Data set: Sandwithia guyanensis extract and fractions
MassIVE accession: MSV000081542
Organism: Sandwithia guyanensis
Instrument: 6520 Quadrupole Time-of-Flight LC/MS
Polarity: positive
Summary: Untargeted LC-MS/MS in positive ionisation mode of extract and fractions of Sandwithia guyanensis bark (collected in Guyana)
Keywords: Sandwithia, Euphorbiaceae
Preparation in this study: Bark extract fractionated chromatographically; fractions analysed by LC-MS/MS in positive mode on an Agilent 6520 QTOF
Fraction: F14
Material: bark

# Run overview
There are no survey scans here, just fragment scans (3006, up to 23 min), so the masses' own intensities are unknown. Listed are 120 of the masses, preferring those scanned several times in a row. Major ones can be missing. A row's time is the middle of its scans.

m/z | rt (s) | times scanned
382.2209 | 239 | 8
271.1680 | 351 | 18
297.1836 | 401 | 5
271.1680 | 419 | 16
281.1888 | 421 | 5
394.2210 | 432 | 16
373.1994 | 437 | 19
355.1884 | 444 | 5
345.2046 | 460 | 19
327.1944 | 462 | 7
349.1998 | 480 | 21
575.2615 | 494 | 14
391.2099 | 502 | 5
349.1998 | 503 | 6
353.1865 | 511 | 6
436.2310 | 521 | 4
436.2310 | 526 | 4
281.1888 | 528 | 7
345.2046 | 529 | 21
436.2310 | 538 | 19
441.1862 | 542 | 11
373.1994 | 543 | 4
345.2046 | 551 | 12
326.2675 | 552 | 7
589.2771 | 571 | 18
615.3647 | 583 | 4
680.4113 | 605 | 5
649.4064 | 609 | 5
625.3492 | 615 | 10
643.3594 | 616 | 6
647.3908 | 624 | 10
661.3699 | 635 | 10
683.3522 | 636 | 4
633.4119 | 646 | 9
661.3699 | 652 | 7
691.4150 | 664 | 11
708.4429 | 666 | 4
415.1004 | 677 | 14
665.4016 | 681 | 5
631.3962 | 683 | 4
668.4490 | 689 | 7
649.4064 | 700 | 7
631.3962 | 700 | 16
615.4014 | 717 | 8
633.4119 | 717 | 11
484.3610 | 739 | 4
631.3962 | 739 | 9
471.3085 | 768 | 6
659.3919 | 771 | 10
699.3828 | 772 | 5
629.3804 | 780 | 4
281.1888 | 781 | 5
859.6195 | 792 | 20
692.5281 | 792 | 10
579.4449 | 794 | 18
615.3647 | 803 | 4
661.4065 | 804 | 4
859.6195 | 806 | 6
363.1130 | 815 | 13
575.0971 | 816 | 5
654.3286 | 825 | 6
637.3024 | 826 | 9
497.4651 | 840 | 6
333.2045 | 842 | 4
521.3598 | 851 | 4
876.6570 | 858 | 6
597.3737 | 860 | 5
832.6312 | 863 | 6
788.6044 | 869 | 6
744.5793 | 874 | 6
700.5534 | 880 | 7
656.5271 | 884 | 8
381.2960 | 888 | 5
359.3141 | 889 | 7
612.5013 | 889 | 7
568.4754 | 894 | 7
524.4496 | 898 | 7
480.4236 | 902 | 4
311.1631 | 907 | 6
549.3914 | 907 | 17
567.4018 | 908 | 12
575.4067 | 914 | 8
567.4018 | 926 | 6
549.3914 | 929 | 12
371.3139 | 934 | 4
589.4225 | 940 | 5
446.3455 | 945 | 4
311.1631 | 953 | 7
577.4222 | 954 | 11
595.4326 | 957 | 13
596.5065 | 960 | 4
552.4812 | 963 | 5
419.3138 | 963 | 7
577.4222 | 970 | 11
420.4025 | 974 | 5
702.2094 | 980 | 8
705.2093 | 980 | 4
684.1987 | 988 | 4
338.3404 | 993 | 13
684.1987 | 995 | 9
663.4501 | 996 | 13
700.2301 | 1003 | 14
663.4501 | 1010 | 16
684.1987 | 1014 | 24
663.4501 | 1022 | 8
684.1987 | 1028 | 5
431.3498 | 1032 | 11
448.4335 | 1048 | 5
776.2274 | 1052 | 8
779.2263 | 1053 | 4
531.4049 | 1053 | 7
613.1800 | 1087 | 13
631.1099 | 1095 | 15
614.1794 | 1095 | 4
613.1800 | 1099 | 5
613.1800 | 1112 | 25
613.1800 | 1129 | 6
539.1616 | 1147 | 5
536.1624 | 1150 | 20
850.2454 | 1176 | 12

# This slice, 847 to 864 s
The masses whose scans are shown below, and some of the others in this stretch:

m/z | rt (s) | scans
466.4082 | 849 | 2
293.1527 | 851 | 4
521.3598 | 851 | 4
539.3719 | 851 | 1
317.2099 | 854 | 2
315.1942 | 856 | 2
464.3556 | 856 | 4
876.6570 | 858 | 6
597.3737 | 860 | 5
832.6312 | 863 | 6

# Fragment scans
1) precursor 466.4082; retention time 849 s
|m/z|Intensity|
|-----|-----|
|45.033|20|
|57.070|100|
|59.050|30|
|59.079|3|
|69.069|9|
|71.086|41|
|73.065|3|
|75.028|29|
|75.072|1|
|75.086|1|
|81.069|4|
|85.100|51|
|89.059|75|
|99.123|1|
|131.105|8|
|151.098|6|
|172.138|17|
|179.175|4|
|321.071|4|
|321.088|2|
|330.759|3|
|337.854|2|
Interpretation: Ion formula probably C25H56NO6+. This scan alone may not settle the call. Confidence 0.73.
Ranked candidates for C25H52O6 [M+NH4]+: CCCCCCCCCCCCCCCOCCOCCOCCOCCOCCO (24%) | CCCCCCCCCCCCCCCCOCC(CO)(CO)COCCOCCO (3%) | none of these (73%)
Peak assignments: m/z 85.100 C6H13+ | m/z 81.069 C6H9+ | m/z 71.086 C5H11+ | m/z 69.069 C5H9+ | m/z 59.050 C3H7O+ | m/z 57.070 C4H9+ | m/z 45.033 C2H5O+

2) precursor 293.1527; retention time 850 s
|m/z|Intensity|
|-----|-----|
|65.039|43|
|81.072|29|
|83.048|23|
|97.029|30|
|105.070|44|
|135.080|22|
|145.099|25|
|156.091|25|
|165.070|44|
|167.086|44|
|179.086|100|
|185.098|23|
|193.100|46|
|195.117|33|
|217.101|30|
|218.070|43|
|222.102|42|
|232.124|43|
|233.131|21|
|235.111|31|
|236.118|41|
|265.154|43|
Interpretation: Ion formula probably C20H21O2+. Confidence 0.57.
Peak assignments: m/z 235.111 C17H15O+ loss of C3H6O | m/z 232.124 C18H16+• | m/z 217.101 C17H13+ loss of C3H8O2 | m/z 195.117 C15H15+ loss of C5H6O2 | m/z 179.086 C14H11+ loss of C6H10O2 | m/z 167.086 C13H11+ loss of C7H10O2 | m/z 165.070 C13H9+ loss of C7H12O2 | m/z 135.080 C9H11O+ loss of C11H10O | m/z 105.070 C8H9+ loss of C12H12O2 | m/z 97.029 C5H5O2+ loss of C15H16 | m/z 65.039 C5H5+

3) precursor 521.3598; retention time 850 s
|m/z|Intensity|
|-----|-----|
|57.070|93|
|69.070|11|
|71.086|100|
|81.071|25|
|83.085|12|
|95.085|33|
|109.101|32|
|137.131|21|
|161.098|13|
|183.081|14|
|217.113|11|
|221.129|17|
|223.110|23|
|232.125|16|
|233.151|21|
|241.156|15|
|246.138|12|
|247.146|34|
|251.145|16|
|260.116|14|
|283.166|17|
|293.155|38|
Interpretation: Small ions: 109.101 C8H13+, 95.085 C7H11+, 83.085 C6H11+, 81.071 C6H9+, 71.086 C5H11+, 69.070 C5H9+, 57.070 C4H9+. No formula scored well. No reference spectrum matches.

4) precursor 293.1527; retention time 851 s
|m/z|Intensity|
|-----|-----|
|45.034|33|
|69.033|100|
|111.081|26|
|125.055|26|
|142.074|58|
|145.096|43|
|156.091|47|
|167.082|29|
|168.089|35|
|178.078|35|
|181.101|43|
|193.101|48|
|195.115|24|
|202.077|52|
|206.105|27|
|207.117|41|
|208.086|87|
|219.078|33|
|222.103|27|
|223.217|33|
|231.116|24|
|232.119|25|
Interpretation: Ion formula probably C20H21O2+.

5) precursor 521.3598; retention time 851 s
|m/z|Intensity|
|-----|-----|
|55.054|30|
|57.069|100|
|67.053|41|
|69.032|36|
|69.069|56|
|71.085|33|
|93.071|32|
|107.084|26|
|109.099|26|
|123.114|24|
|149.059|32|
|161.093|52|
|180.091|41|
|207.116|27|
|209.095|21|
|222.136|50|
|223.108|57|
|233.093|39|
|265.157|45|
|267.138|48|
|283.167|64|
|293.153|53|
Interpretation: Small ions: 71.085 C5H11+, 69.069 C5H9+, 55.054 C4H7+. No formula scored well. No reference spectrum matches.

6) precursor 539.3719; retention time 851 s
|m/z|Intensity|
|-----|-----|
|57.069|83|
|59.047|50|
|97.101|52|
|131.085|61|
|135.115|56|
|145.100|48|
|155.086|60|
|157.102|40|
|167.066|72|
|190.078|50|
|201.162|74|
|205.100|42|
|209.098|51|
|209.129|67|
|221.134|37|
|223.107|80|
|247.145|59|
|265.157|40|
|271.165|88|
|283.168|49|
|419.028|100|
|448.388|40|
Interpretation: Small ions: 157.102 C12H13+, 155.086 C12H11+, 131.085 C10H11+, 97.101 C7H13+. No formula scored well. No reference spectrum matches.

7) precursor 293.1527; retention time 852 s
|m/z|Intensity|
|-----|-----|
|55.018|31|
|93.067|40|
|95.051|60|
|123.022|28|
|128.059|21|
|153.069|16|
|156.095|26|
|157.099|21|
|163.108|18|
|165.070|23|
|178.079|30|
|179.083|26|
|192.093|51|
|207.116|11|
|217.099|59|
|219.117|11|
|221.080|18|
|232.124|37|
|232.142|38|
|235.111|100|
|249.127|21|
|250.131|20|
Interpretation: Ion formula probably C20H21O2+.

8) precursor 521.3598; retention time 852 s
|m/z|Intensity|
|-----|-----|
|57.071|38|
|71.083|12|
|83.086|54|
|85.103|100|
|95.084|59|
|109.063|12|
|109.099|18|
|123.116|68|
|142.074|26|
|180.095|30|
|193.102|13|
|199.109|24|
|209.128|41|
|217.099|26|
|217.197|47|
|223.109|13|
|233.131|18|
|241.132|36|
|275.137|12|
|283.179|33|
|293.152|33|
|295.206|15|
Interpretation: Small ions: 123.116 C9H15+, 83.086 C6H11+. No formula scored well. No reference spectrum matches.

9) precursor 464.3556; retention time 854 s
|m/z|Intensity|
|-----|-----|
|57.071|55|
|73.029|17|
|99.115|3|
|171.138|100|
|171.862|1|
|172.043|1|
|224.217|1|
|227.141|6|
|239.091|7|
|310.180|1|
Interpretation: Tetraethylene glycol di(2-ethylhexanoate), CCCCC(CC)C(=O)OCCOCCOCCOCCOC(=O)C(CC)CCCC; C24H46O7, [M+NH4]+. No standard was run. Confidence 0.91. Likely class: Fatty Acyls.
Ranked candidates for C24H46O7 [M+NH4]+: Tetraethylene glycol di(2-ethylhexanoate), CCCCC(CC)C(=O)OCCOCCOCCOCCOC(=O)C(CC)CCCC (91%) | none of these (9%)
Peak assignments: m/z 171.138 C10H19O2+ from *CCOC(=O)C(CC)CCCC | m/z 73.029 C3H5O2+ | m/z 57.071 C4H9+ from *CCCC

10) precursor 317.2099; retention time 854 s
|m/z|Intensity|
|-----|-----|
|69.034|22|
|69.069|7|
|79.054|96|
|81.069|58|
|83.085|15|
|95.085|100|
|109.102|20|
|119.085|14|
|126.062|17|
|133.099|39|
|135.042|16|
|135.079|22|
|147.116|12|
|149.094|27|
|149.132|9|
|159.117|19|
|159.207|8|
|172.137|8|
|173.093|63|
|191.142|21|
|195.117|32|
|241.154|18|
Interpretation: C20H29O3+; most likely C20H28O3 as [M+H]+. No structure assigned. Confidence 0.75.
Peak assignments: m/z 159.117 C12H15+ loss of C8H14O3 | m/z 149.132 C11H17+ loss of C9H12O3 | m/z 147.116 C11H15+ loss of C9H14O3 | m/z 119.085 C9H11+ loss of C11H18O3 | m/z 95.085 C7H11+ | m/z 83.085 C6H11+ | m/z 81.069 C6H9+ | m/z 79.054 C6H7+ | m/z 69.069 C5H9+ | m/z 69.034 C4H5O+

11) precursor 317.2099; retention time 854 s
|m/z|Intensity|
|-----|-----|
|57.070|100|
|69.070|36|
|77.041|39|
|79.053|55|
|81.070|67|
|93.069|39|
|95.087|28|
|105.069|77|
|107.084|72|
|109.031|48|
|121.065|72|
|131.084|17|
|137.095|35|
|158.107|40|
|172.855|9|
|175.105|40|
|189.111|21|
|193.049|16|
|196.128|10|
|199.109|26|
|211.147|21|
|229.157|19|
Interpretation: Composition C20H29O3+; not identified further. Confidence 0.99.
Peak assignments: m/z 121.065 C8H9O+ loss of C12H20O2 | m/z 105.069 C8H9+ | m/z 93.069 C7H9+ | m/z 81.070 C6H9+ | m/z 79.053 C6H7+ | m/z 69.070 C5H9+ | m/z 57.070 C4H9+

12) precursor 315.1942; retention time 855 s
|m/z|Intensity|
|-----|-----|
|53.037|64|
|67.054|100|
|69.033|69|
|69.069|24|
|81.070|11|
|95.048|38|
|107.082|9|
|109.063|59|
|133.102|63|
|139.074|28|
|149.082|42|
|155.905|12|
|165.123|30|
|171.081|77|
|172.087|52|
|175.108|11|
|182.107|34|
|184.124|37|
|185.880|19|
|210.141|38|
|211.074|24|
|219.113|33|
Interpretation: Composition C20H27O3+; not identified further.

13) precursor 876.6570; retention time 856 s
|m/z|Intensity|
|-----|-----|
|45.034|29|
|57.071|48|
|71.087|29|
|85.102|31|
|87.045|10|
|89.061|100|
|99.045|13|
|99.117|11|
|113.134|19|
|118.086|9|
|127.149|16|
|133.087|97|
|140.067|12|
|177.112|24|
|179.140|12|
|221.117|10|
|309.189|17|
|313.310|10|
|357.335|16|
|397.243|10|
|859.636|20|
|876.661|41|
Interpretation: Ion formula probably C44H94NO15+.

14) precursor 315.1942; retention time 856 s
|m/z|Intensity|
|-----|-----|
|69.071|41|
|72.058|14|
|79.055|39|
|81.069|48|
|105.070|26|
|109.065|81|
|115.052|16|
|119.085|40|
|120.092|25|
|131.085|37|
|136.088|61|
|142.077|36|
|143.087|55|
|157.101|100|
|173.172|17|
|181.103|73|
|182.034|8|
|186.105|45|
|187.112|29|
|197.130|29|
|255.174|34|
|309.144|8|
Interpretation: Composition C20H27O3+; not identified further. Confidence 0.98.
Peak assignments: m/z 255.174 C18H23O+ loss of C2H4O2 | m/z 187.112 C13H15O+ loss of C7H12O2 | m/z 157.101 C12H13+ loss of C8H14O3 | m/z 142.077 C11H10+• | m/z 136.088 C9H12O+• | m/z 131.085 C10H11+ loss of C10H16O3 | m/z 119.085 C9H11+ loss of C11H16O3 | m/z 109.065 C7H9O+ | m/z 105.070 C8H9+ | m/z 79.055 C6H7+ | m/z 69.071 C5H9+

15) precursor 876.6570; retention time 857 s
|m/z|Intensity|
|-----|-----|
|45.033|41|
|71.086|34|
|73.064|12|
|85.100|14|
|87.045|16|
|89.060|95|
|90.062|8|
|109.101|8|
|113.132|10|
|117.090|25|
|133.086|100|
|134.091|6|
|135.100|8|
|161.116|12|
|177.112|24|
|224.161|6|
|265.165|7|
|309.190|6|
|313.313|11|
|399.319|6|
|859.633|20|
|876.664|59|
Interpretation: Tentatively CCCCCCCCCCCCCCCCOCCOCCOCCOCCOCCOCCOCCOCCOCCOCCOCCOCCOCCOCCO or a related isomer (C44H90O15, [M+NH4]+). Confidence 0.52.
Ranked candidates for C44H90O15 [M+NH4]+: CCCCCCCCCCCCCCCCOCCOCCOCCOCCOCCOCCOCCOCCOCCOCCOCCOCCOCCOCCO (27%) | none of these (73%)
Peak assignments: m/z 876.664 C44H94NO15+ precursor | m/z 859.633 C44H91O15+ loss of NH3 | m/z 309.190 C14H29O7+ | m/z 265.165 C12H25O6+ | m/z 177.112 C8H17O4+ | m/z 161.116 C8H17O3+ | m/z 133.086 C6H13O3+ | m/z 117.090 C6H13O2+ | m/z 113.132 C8H17+ | m/z 109.101 C8H13+ | m/z 89.060 C4H9O2+ | m/z 87.045 C4H7O2+ | m/z 71.086 C5H11+ | m/z 45.033 C2H5O+

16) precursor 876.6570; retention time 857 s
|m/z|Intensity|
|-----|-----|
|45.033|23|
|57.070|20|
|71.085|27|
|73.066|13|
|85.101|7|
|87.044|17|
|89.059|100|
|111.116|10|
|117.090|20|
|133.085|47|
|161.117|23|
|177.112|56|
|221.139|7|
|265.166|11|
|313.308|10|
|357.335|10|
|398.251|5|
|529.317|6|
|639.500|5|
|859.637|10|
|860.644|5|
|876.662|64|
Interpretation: Tentatively CCCCCCCCCCCCCCCCOCCOCCOCCOCCOCCOCCOCCOCCOCCOCCOCCOCCOCCOCCO or a related isomer (C44H90O15, [M+NH4]+). Confidence 0.52.
Ranked candidates for C44H90O15 [M+NH4]+: CCCCCCCCCCCCCCCCOCCOCCOCCOCCOCCOCCOCCOCCOCCOCCOCCOCCOCCOCCO (27%) | none of these (73%)
Peak assignments: m/z 876.662 C44H94NO15+ precursor | m/z 859.637 C44H91O15+ loss of NH3 | m/z 357.335 C22H45O3+ | m/z 221.139 C10H21O5+ | m/z 177.112 C8H17O4+ | m/z 161.117 C8H17O3+ | m/z 133.085 C6H13O3+ | m/z 89.059 C4H9O2+ | m/z 87.044 C4H7O2+ | m/z 85.101 C6H13+ | m/z 71.085 C5H11+ | m/z 57.070 C4H9+ | m/z 45.033 C2H5O+

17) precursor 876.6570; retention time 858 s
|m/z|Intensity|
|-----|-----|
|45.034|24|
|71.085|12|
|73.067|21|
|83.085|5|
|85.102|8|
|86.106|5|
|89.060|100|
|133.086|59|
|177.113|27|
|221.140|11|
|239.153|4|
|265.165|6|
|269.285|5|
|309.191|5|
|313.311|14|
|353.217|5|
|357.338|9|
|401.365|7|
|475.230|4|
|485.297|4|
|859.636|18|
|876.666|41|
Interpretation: Tentatively CCCCCCCCCCCCCCCCOCCOCCOCCOCCOCCOCCOCCOCCOCCOCCOCCOCCOCCOCCO or a related isomer (C44H90O15, [M+NH4]+). Confidence 0.52.
Ranked candidates for C44H90O15 [M+NH4]+: CCCCCCCCCCCCCCCCOCCOCCOCCOCCOCCOCCOCCOCCOCCOCCOCCOCCOCCOCCO (27%) | none of these (73%)
Peak assignments: m/z 876.666 C44H94NO15+ precursor | m/z 859.636 C44H91O15+ loss of NH3 | m/z 357.338 C22H45O3+ | m/z 353.217 C16H33O8+ | m/z 313.311 C20H41O2+ | m/z 309.191 C14H29O7+ | m/z 269.285 C18H37O+ | m/z 265.165 C12H25O6+ | m/z 133.086 C6H13O3+ | m/z 89.060 C4H9O2+ | m/z 83.085 C6H11+ | m/z 71.085 C5H11+ | m/z 45.034 C2H5O+

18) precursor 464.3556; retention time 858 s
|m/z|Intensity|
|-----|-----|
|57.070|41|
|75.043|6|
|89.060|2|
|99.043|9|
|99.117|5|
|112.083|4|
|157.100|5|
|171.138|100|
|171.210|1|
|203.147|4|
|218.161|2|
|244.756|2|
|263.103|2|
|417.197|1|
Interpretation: [M+NH4]+ of C24H46O7; probably Tetraethylene glycol di(2-ethylhexanoate), CCCCC(CC)C(=O)OCCOCCOCCOCCOC(=O)C(CC)CCCC or a near isomer. Confidence 0.84.
Ranked candidates for C24H46O7 [M+NH4]+: Tetraethylene glycol di(2-ethylhexanoate), CCCCC(CC)C(=O)OCCOCCOCCOCCOC(=O)C(CC)CCCC (37%) | none of these (63%)
Peak assignments: m/z 171.138 C10H19O2+ | m/z 157.100 C12H13+ | m/z 99.117 C7H15+ | m/z 75.043 C3H7O2+ | m/z 57.070 C4H9+

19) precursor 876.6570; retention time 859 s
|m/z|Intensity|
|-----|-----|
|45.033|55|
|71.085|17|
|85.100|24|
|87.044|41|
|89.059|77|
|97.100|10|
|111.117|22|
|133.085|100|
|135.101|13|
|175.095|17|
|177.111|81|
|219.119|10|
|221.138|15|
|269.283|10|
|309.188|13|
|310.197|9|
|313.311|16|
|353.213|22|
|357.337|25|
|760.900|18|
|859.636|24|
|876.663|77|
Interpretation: Tentatively CCCCCCCCCCCCCCCCOCCOCCOCCOCCOCCOCCOCCOCCOCCOCCOCCOCCOCCOCCO or a related isomer (C44H90O15, [M+NH4]+). Confidence 0.51. Likely class: Organooxygen compounds.
Ranked candidates for C44H90O15 [M+NH4]+: CCCCCCCCCCCCCCCCOCCOCCOCCOCCOCCOCCOCCOCCOCCOCCOCCOCCOCCOCCO (27%) | none of these (73%)
Peak assignments: m/z 876.663 C44H94NO15+ precursor | m/z 859.636 C44H91O15+ loss of NH3 | m/z 357.337 C22H45O3+ | m/z 353.213 C23H29O3+ | m/z 313.311 C20H41O2+ | m/z 269.283 C18H37O+ | m/z 221.138 C10H21O5+ | m/z 177.111 C8H17O4+ | m/z 133.085 C6H13O3+ | m/z 111.117 C8H15+ | m/z 89.059 C4H9O2+ | m/z 87.044 C4H7O2+ | m/z 71.085 C5H11+ | m/z 45.033 C2H5O+

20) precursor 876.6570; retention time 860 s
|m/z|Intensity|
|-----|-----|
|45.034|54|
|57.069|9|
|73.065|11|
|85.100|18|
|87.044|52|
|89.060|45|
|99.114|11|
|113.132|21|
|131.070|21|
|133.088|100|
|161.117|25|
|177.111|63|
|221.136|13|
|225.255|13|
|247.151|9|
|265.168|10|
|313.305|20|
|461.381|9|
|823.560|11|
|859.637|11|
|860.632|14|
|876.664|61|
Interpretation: Composition C44H94NO15+; not identified further. Confidence 0.98.
Peak assignments: m/z 876.664 C44H94NO15+ precursor | m/z 860.632 C43H90NO15+ loss of CH4 | m/z 859.637 C44H91O15+ loss of NH3 | m/z 265.168 C15H23NO3+• | m/z 177.111 C8H17O4+ | m/z 161.117 C8H17O3+ | m/z 131.070 C6H11O3+ | m/z 113.132 C8H17+ | m/z 89.060 C4H9O2+ | m/z 87.044 C4H7O2+ | m/z 73.065 C4H9O+ | m/z 57.069 C4H9+ | m/z 45.034 C2H5O+

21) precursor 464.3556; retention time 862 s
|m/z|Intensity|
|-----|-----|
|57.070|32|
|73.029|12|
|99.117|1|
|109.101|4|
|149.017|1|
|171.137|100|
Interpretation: Composition C24H50NO7+; not identified further.

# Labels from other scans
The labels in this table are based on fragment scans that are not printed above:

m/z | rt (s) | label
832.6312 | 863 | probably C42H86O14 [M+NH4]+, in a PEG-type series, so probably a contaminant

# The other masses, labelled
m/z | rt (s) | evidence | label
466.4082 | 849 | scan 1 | tentatively C25H56NO6+
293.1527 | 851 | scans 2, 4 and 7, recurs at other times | tentatively C20H21O2+ (perhaps background, or a peak's tail)
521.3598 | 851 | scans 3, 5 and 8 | not assigned
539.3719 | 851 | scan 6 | not assigned
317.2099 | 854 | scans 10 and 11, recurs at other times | probably C20H28O3 [M+H]+ (perhaps background, or a peak's tail)
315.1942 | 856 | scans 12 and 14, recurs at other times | probably C20H27O3+ (perhaps background, or a peak's tail)
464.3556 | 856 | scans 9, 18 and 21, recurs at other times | Tetraethylene glycol di(2-ethylhexanoate), C24H46O7 [M+NH4]+, usually a lab contaminant (perhaps background, or a peak's tail)
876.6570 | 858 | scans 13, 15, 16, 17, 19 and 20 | tentatively CCCCCCCCCCCCCCCCOCCOCCOCCOCCOCCOCCOCCOCCOCCOCCOCCOCCOCCOCCO or an isomer, C44H90O15 [M+NH4]+, usually a lab contaminant
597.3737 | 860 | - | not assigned